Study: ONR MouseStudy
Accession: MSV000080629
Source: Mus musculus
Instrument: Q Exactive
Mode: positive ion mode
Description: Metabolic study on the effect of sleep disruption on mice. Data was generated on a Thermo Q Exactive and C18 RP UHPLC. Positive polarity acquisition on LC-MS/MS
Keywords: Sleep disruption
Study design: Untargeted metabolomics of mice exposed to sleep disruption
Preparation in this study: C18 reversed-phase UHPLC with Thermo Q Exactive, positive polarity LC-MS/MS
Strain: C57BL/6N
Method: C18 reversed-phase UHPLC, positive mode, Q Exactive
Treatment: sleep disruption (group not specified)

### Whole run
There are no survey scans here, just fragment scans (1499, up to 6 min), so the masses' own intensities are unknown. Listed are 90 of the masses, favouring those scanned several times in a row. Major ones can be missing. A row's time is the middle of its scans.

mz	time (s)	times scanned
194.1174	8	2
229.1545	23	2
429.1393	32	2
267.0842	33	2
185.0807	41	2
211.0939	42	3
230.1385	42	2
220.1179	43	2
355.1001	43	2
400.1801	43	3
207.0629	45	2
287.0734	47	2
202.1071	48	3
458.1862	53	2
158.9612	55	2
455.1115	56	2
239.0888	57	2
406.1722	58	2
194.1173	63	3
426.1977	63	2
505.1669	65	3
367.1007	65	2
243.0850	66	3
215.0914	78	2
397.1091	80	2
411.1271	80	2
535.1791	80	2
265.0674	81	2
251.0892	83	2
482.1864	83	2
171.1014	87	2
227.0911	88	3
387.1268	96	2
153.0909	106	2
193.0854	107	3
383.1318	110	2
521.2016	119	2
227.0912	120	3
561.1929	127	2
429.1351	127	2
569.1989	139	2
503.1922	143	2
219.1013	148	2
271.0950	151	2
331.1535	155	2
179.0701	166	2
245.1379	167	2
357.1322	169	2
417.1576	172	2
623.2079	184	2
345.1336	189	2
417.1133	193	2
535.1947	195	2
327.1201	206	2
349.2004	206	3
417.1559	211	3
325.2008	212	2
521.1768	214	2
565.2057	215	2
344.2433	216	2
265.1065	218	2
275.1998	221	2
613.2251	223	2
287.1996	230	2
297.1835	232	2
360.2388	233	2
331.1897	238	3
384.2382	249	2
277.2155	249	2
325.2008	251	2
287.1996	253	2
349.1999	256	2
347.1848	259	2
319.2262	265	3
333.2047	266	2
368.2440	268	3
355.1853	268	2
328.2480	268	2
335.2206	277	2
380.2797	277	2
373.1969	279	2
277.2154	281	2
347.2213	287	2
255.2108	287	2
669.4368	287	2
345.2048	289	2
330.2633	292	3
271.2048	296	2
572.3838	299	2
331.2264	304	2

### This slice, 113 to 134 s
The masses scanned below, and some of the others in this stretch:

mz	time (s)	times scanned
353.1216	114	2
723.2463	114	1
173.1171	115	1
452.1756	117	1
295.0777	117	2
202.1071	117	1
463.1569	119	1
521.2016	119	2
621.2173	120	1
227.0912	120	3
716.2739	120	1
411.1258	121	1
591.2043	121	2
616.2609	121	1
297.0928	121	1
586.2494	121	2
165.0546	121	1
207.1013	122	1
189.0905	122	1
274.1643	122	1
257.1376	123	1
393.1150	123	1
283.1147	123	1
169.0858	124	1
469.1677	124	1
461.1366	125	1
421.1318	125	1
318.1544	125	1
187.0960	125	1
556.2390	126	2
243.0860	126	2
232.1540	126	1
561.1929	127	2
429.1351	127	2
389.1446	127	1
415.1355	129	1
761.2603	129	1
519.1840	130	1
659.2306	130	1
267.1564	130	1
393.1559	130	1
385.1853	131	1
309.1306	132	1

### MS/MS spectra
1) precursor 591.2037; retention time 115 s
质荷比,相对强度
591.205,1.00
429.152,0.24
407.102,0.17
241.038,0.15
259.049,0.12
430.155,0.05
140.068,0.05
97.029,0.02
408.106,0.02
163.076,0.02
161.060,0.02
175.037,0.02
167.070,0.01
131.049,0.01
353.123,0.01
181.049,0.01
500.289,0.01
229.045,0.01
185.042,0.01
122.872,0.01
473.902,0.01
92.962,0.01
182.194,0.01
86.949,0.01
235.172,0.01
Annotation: Tentative composition C27H36NaO13+. A better scan would help confirm this.

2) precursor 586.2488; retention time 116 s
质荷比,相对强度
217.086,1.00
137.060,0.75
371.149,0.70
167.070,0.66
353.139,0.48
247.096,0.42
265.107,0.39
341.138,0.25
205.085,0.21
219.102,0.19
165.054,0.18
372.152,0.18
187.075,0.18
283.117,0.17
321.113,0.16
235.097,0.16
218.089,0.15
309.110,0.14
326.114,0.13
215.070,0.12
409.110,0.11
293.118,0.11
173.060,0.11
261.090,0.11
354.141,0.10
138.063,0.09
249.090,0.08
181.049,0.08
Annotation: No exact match. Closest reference: Olivil 4'-O-glucoside, COc1cc(C2OCC(O)(Cc3ccc(OC4OC(CO)C(O)C(O)C4O)c(OC)c3)C2CO)ccc1O ([M+NH4]+ 556.2389), shifted by +30.0106 (+CH2O). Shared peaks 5, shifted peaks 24. Formula C27H36O13, [M+NH4]+. Treat the relationship as a lead only.
Peak formulas, by exact mass:
  167.070 C9H11O3+
  187.075 C12H11O2+
  205.085 C12H13O3+
  217.086 C13H13O3+
  219.102 C13H15O3+
  235.097 C13H15O4+
  247.096 C14H15O4+
  249.090 C17H13O2+
  261.090 C18H13O2+
  293.118 C19H17O3+
  321.113 C20H17O4+

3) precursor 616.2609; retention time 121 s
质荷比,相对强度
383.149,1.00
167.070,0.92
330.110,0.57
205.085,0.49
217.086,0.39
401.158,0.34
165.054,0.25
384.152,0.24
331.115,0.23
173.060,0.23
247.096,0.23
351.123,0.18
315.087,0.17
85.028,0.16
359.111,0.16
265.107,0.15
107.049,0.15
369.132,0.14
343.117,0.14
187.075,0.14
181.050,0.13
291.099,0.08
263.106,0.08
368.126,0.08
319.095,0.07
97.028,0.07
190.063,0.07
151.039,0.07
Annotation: Likely formula C28H38O14 ([M+NH4]+, ion C28H42NO14+). (p = 0.95). Likely class: Lignan glycosides.
Peak formulas, by exact mass:
  85.028 C4H5O2+
  97.028 C5H5O2+
  107.049 C7H7O+
  151.039 C8H7O3+
  165.054 C9H9O3+
  167.070 C9H11O3+
  173.060 C11H9O2+
  181.050 C9H9O4+
  187.075 C12H11O2+
  205.085 C12H13O3+
  217.086 C13H13O3+
  247.096 C14H15O4+
  263.106 C18H15O2+
  265.107 C14H17O5+
  315.087 C17H15O6+
  319.095 C20H15O4+
  330.110 C18H18O6+•

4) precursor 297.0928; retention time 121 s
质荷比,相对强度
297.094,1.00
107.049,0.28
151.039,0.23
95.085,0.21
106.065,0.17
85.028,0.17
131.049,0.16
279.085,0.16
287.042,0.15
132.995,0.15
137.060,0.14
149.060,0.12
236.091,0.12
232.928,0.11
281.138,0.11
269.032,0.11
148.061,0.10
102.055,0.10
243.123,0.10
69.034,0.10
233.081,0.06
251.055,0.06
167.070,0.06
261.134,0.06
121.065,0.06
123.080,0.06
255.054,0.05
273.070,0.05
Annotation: Small ions: 107.049 C7H7O+, 102.055 C4H8NO2+, 95.085 C7H11+, 85.028 C4H5O2+, 69.034 C4H5O+. Formula: undetermined. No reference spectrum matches.

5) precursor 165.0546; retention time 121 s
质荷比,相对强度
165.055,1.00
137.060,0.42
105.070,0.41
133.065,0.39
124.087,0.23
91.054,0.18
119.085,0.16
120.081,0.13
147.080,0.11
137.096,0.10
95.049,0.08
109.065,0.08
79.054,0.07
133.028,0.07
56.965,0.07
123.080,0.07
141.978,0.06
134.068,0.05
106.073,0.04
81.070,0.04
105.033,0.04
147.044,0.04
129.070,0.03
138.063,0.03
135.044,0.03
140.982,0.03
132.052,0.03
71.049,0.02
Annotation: Losses from the precursor: CH4O to 133.028, C2H2O3 to 91.054, C3H2O3 to 79.054. Candidate ion formulas, none certain: C9H9O3+, score 0.93. Assuming C9H9O3+: fragment formulas: 147.044 C9H7O2+, 135.044 C8H7O2+, 133.028 C8H5O2+, 109.065 C7H9O+, 105.033 C7H5O+, 95.049 C6H7O+, 91.054 C7H7+, 81.070 C6H9+, 79.054 C6H7+. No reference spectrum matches.

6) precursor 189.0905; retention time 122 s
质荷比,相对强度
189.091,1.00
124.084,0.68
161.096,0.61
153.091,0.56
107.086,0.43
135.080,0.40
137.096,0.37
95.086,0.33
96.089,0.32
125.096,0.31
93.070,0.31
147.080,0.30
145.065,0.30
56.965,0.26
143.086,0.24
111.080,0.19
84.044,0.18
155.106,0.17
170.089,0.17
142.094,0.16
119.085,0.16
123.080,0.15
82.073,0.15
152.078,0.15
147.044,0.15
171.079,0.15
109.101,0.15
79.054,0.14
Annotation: Ion formula C12H13O2+; adduct and structure open.

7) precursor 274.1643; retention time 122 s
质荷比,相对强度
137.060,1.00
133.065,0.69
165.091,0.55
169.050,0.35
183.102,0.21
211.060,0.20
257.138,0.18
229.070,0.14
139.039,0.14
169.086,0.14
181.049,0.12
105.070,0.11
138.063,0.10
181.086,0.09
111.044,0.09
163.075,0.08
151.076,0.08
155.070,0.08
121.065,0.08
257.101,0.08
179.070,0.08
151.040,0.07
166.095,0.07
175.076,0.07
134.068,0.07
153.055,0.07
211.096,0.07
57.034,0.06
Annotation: [M+NH4]+ of C13H20O5; a weak lead is 2-[4-(3-Hydroxypropyl)-2-methoxyphenoxy]-1,3-propanediol, COc1cc(CCCO)ccc1OC(CO)CO or something close to it. (p = 0.51).
Structure candidates for C13H20O5 [M+NH4]+, most likely first:
  2-[4-(3-Hydroxypropyl)-2-methoxyphenoxy]-1,3-propanediol, COc1cc(CCCO)ccc1OC(CO)CO, p=39%
  not listed, p=61%
Peak formulas, by exact mass:
  57.034 C3H5O+
  105.070 C8H9+
  111.044 C6H7O2+
  133.065 C9H9O+
  139.039 C7H7O3+
  155.070 C8H11O3+
  163.075 C10H11O2+
  165.091 C10H13O2+
  169.086 C9H13O3+
  175.076 C11H11O2+
  179.070 C10H11O3+
  181.086 C10H13O3+
  183.102 C10H15O3+ (loss of C3H9NO2)
  211.096 C11H15O4+
  257.138 C13H21O5+ (loss of NH3)

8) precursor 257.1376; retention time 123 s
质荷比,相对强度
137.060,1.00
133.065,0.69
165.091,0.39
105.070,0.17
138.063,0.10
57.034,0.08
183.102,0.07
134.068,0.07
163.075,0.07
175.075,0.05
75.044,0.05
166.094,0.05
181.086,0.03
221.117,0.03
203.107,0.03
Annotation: Appears at about the same time as scan 7, and together they fit one molecule, C13H20O5, as [M+NH4]+ there and [M+H]+ here. Tentatively 2-[4-(3-Hydroxypropyl)-2-methoxyphenoxy]-1,3-propanediol, COc1cc(CCCO)ccc1OC(CO)CO (C13H20O5, [M+H]+). (p = 0.65).
Structure candidates for C13H20O5 [M+H]+, most likely first:
  2-[4-(3-Hydroxypropyl)-2-methoxyphenoxy]-1,3-propanediol, COc1cc(CCCO)ccc1OC(CO)CO, p=65%
  not listed, p=35%
Peak formulas, by exact mass:
  57.034 C3H5O+
  75.044 C3H7O2+
  105.070 C8H9+
  133.065 C9H9O+
  163.075 C10H11O2+
  165.091 C10H13O2+ (loss of C3H8O3)
  175.075 C11H11O2+
  183.102 C10H15O3+ (loss of C3H6O2)

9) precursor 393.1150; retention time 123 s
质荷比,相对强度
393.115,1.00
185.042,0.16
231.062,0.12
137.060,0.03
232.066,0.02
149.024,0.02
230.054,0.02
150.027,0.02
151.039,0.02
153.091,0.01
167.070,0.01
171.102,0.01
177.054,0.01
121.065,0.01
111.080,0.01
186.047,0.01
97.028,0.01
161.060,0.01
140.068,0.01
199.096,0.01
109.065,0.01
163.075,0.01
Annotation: Likely formula C17H22O9 ([M+Na]+, ion C17H22NaO9+). (p = 0.96). Likely class: Organooxygen compounds.
Peak formulas, by exact mass:
  111.080 C7H11O+
  149.024 C8H5O3+
  151.039 C8H7O3+
  153.091 C9H13O2+
  167.070 C9H11O3+
  171.102 C9H15O3+
  177.054 C10H9O3+
  185.042 C6H10NaO5+
  230.054 C11H11NaO4+•
  231.062 C11H12NaO4+
  393.115 C17H22NaO9+ (precursor)

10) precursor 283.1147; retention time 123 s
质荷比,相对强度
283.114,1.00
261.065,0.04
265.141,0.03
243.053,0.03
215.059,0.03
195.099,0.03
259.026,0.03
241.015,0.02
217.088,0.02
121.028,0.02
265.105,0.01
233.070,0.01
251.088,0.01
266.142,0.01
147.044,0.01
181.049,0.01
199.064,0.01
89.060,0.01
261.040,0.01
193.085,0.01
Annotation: Tentative composition C12H20NaO6+. A better scan would help confirm this.

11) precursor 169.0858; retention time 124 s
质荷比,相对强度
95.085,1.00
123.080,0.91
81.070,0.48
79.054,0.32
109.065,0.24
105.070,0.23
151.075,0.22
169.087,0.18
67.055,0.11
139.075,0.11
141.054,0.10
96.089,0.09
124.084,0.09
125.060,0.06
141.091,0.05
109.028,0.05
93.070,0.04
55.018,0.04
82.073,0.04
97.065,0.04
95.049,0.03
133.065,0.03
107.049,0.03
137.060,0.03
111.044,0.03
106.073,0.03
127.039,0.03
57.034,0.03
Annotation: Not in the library, but it fragments like Terrein (CCCC1CC(=O)C(=O)C1=O) offset by +14.0157 = +CH2. 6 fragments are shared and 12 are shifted. So [M+H]+ of C9H12O3. Likely change: one more CH2 (methylated form or homolog). The formula is firmer than the structure.
Peak formulas, by exact mass:
  55.018 C3H3O+
  57.034 C3H5O+
  67.055 C5H7+
  79.054 C6H7+ (loss of C3H6O3)
  81.070 C6H9+ (loss of C3H4O3)
  93.070 C7H9+ (loss of C2H4O3)
  95.049 C6H7O+ (loss of C3H6O2)
  95.085 C7H11+ (loss of C2H2O3)
  97.065 C6H9O+ (loss of C3H4O2)
  105.070 C8H9+ (loss of CH2O2 + H2O)
  107.049 C7H7O+ (loss of C2H6O2)
  109.028 C6H5O2+ (loss of C3H8O)
  109.065 C7H9O+ (loss of C2H4O2)
  111.044 C6H7O2+ (loss of C3H6O)
  123.080 C8H11O+ (loss of CH2O2)
  125.060 C7H9O2+ (loss of C2H4O)
  133.065 C9H9O+ (loss of 2 H2O)
  141.091 C8H13O2+ (loss of CO)
  151.075 C9H11O2+ (loss of H2O)
  169.087 C9H13O3+ (precursor)

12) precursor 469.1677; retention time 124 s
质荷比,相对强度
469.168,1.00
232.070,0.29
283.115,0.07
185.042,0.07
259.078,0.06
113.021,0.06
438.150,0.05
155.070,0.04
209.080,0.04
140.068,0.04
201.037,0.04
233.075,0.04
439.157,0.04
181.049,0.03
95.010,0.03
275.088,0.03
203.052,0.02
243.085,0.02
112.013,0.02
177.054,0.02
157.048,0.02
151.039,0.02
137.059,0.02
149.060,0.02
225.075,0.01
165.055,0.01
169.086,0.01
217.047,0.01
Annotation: [M+Na]+ of C20H30O11; a weak lead is COc1cc(C=CCO)cc(OC)c1OC(CO)COC1OC(CO)C(O)C(O)C1O or something close to it. (p = 0.61). Likely class: Organooxygen compounds.
Peak formulas, by exact mass:
  95.010 C3H4NaO2+
  113.021 C3H6NaO3+
  149.060 C9H9O2+
  151.039 C8H7O3+
  155.070 C8H11O3+
  157.048 C5H10NaO4+
  165.055 C9H9O3+
  169.086 C9H13O3+
  177.054 C10H9O3+
  181.049 C9H9O4+
  185.042 C6H10NaO5+
  201.037 C6H10NaO6+
  203.052 C6H12NaO6+
  217.047 C10H10NaO4+
  225.075 C11H13O5+
  232.070 C11H13NaO4+•
  259.078 C9H16NaO7+
  275.088 C13H16NaO5+
  283.115 C12H20NaO6+
  438.150 C19H27NaO10+•
  439.157 C19H28NaO10+ (loss of CH2O)
  469.168 C20H30NaO11+ (precursor)

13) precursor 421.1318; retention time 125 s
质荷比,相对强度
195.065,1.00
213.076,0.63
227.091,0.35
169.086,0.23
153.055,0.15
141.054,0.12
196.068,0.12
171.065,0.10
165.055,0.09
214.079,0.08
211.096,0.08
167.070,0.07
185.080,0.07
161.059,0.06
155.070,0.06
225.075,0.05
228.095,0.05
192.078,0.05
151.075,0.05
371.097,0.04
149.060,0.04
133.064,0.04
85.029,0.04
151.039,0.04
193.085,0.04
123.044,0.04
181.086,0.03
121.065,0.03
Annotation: Tentative composition C17H25O12+. (p = 0.57).
Peak formulas, by exact mass:
  85.029 C4H5O2+
  133.064 C9H9O+
  141.054 C7H9O3+
  149.060 C9H9O2+
  151.039 C8H7O3+
  151.075 C9H11O2+
  153.055 C8H9O3+
  155.070 C8H11O3+
  161.059 C10H9O2+
  165.055 C9H9O3+
  167.070 C9H11O3+
  169.086 C9H13O3+
  171.065 C8H11O4+
  185.080 C9H13O4+
  193.085 C11H13O3+
  195.065 C10H11O4+
  211.096 C11H15O4+
  213.076 C10H13O5+
  225.075 C11H13O5+
  227.091 C11H15O5+
  371.097 C16H19O10+

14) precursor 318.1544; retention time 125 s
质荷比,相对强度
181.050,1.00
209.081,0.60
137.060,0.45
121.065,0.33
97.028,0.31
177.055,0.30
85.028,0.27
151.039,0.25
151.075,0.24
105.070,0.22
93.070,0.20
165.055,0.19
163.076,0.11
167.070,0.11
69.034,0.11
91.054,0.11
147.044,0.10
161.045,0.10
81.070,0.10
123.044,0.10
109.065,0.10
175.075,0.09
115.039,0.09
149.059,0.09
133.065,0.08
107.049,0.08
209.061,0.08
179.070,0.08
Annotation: Likely formula C14H20O7 ([M+NH4]+, ion C14H24NO7+). (p = 0.93).
Peak formulas, by exact mass:
  69.034 C4H5O+
  81.070 C6H9+
  85.028 C4H5O2+
  91.054 C7H7+
  93.070 C7H9+
  97.028 C5H5O2+
  105.070 C8H9+
  107.049 C7H7O+
  109.065 C7H9O+
  115.039 C5H7O3+
  123.044 C7H7O2+
  133.065 C9H9O+
  147.044 C9H7O2+
  149.059 C9H9O2+
  151.039 C8H7O3+
  151.075 C9H11O2+
  161.045 C6H9O5+
  163.076 C10H11O2+
  165.055 C9H9O3+
  167.070 C9H11O3+
  175.075 C11H11O2+
  209.081 C11H13O4+

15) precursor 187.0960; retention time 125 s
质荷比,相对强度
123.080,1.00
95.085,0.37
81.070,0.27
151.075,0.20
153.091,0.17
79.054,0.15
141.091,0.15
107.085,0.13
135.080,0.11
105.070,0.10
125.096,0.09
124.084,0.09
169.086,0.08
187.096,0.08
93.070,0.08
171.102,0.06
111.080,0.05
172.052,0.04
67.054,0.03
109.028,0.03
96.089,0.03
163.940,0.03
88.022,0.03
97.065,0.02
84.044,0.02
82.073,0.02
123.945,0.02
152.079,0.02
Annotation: Ion formula C9H15O4+; adduct and structure open. (p = 1.00).
Peak formulas, by exact mass:
  79.054 C6H7+
  81.070 C6H9+
  93.070 C7H9+ (loss of C2H6O4)
  95.085 C7H11+ (loss of C2H4O4)
  105.070 C8H9+
  107.085 C8H11+ (loss of CH4O4)
  111.080 C7H11O+ (loss of C2H4O3)
  123.080 C8H11O+ (loss of CH2O2 + H2O)
  125.096 C8H13O+ (loss of CH2O3)
  141.091 C8H13O2+ (loss of CH2O2)
  151.075 C9H11O2+ (loss of 2 H2O)
  169.086 C9H13O3+ (loss of H2O)
  187.096 C9H15O4+ (precursor)

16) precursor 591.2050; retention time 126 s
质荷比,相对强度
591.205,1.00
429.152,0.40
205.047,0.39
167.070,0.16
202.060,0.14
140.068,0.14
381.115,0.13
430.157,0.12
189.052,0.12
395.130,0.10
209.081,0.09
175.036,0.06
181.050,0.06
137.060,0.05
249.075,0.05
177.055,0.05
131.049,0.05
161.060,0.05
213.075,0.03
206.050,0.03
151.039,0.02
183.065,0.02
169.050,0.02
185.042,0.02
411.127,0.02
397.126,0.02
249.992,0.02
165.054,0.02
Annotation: Appears at about the same time as scan 2, and the two masses fit one molecule, C27H36O13, as [M+NH4]+ there and [M+Na]+ here. [M+Na]+ of C27H36O13; a weak lead is Citrusin B, COc1cc(C(O)C(CO)Oc2c(OC)cc(C=CCO)cc2OC)ccc1OC1OC(CO)C(O)C(O)C1O or something close to it. (p = 0.50).
Peak formulas, by exact mass:
  131.049 C9H7O+
  151.039 C8H7O3+
  161.060 C10H9O2+
  165.054 C9H9O3+
  167.070 C9H11O3+
  169.050 C8H9O4+
  175.036 C8H8NaO3+
  177.055 C10H9O3+
  181.050 C9H9O4+
  183.065 C9H11O4+
  185.042 C6H10NaO5+
  189.052 C9H10NaO3+
  202.060 C10H11NaO3+•
  205.047 C9H10NaO4+
  209.081 C11H13O4+
  213.075 C10H13O5+
  249.075 C13H13O5+
  381.115 C16H22NaO9+
  395.130 C17H24NaO9+
  397.126 C20H22NaO7+
  429.152 C21H26NaO8+
  591.205 C27H36NaO13+ (precursor)

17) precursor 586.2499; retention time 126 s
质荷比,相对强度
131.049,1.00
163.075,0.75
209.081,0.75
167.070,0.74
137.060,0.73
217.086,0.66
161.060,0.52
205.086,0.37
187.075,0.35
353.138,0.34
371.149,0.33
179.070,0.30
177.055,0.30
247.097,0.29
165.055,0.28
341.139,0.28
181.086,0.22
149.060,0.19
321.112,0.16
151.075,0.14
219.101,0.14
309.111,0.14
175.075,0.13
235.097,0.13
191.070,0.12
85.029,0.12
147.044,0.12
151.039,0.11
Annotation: Elutes with scan 16, and together they fit one molecule, C27H36O13, as [M+Na]+ there and [M+NH4]+ here. From this scan alone: [M+NH4]+ of C27H36O13; a weak lead is COc1cc(C=CCO)ccc1OC(CO)C(OC1OC(CO)C(O)C(O)C1O)c1cc(OC)c(O)c(OC)c1 or something close to it. (p = 0.52).
Structure candidates for C27H36O13 [M+NH4]+, most likely first:
  COc1cc(C=CCO)ccc1OC(CO)C(OC1OC(CO)C(O)C(O)C1O)c1cc(OC)c(O)c(OC)c1, p=15%
  COc1cc(C=CCO)ccc1OC(CO)C(O)c1cc(OC)c(OC2OC(CO)C(O)C(O)C2O)c(OC)c1, p=7%
  Guaiacylglycerol beta-sinapyl ether 7-O-glucoside, COc1cc(C(OC2OC(CO)C(O)C(O)C2O)C(CO)Oc2c(OC)cc(C=CCO)cc2OC)ccc1O, p=4%
  Citrusin B, COc1cc(C(O)C(CO)Oc2c(OC)cc(C=CCO)cc2OC)ccc1OC1OC(CO)C(O)C(O)C1O, p=3%
  not listed, p=71%
Peak formulas, by exact mass:
  85.029 C4H5O2+
  131.049 C9H7O+
  147.044 C9H7O2+
  149.060 C9H9O2+
  151.039 C8H7O3+
  151.075 C9H11O2+
  161.060 C10H9O2+
  163.075 C10H11O2+
  165.055 C9H9O3+
  167.070 C9H11O3+
  175.075 C11H11O2+
  177.055 C10H9O3+
  179.070 C10H11O3+
  181.086 C10H13O3+
  187.075 C12H11O2+
  191.070 C11H11O3+
  205.086 C12H13O3+
  209.081 C11H13O4+
  217.086 C13H13O3+
  219.101 C13H15O3+
  235.097 C13H15O4+
  247.097 C14H15O4+
  309.111 C19H17O4+
  321.112 C20H17O4+

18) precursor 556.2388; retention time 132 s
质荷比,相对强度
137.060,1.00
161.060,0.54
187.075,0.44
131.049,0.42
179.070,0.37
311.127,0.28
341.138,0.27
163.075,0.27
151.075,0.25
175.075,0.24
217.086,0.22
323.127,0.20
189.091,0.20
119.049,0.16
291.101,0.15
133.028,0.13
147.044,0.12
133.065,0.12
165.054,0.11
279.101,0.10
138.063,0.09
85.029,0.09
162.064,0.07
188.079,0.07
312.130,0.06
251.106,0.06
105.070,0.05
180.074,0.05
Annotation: [M+NH4]+ of C26H34O12; a weak lead is COc1cc(C(OC2OC(CO)C(O)C(O)C2O)C(CO)Oc2ccc(C=CCO)cc2OC)ccc1O or something close to it. (p = 0.53).
Peak formulas, by exact mass:
  85.029 C4H5O2+
  105.070 C8H9+
  119.049 C8H7O+
  131.049 C9H7O+
  133.028 C8H5O2+
  133.065 C9H9O+
  147.044 C9H7O2+
  151.075 C9H11O2+
  161.060 C10H9O2+
  163.075 C10H11O2+
  165.054 C9H9O3+
  175.075 C11H11O2+
  179.070 C10H11O3+
  187.075 C12H11O2+
  189.091 C12H13O2+
  217.086 C13H13O3+
  251.106 C17H15O2+
  279.101 C18H15O3+
  291.101 C19H15O3+

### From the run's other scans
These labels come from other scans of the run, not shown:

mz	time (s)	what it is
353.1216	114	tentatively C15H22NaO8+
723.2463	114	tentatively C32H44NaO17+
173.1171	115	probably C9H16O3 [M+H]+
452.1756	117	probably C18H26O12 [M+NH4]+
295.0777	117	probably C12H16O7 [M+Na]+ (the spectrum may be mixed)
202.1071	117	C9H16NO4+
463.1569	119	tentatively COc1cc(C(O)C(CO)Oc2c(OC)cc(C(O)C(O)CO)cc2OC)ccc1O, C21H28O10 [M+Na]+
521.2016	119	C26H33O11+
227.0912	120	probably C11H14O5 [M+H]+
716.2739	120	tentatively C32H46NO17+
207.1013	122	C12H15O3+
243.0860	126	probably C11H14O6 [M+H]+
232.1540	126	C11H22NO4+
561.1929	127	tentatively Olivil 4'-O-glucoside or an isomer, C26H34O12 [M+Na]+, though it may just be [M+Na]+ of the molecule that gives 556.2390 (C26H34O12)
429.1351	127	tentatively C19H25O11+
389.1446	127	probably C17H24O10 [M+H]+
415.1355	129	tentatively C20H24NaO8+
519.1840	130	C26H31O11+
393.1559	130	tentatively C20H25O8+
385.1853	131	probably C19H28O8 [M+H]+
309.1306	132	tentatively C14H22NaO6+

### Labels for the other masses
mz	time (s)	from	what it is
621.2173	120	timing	probably [M+Na]+ of the molecule that gives 616.2609 (C28H38O14)
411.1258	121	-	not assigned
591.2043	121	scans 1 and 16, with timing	tentatively Citrusin B or an isomer, C27H36O13 [M+Na]+, though it may just be [M+Na]+ of the molecule that gives 586.2494 (C27H36O13)
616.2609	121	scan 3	probably C28H38O14 [M+NH4]+
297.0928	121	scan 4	not assigned
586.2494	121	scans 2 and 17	tentatively COc1cc(C=CCO)ccc1OC(CO)C(OC1OC(CO)C(O)C(O)C1O)c1cc(OC)c(O)c(OC)c1 or an isomer, C27H36O13 [M+NH4]+
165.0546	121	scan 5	not assigned
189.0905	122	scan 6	probably C12H13O2+
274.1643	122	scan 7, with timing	probably [M+NH4]+ of the molecule that gives 257.1376 (C13H20O5)
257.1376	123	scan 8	tentatively 2-[4-(3-Hydroxypropyl)-2-methoxyphenoxy]-1,3-propanediol, C13H20O5 [M+H]+
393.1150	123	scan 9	probably C17H22O9 [M+Na]+
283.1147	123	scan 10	tentatively C12H20NaO6+
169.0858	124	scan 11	probably C9H12O3 [M+H]+
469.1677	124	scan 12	tentatively COc1cc(C=CCO)cc(OC)c1OC(CO)COC1OC(CO)C(O)C(O)C1O or an isomer, C20H30O11 [M+Na]+
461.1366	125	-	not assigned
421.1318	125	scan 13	tentatively C17H25O12+
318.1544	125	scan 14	probably C14H20O7 [M+NH4]+
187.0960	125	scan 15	C9H15O4+
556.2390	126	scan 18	tentatively COc1cc(C(OC2OC(CO)C(O)C(O)C2O)C(CO)Oc2ccc(C=CCO)cc2OC)ccc1O or an isomer, C26H34O12 [M+NH4]+
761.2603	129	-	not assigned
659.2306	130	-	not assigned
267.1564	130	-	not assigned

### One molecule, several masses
- At 121 s, 2 masses probably come from one molecule, C28H38O14: 616.2609 [M+NH4]+ and 621.2173 [M+Na]+.
- At 123 s, 2 masses probably come from one molecule, tentatively 2-[4-(3-Hydroxypropyl)-2-methoxyphenoxy]-1,3-propanediol (C13H20O5): 257.1376 [M+H]+ and 274.1643 [M+NH4]+.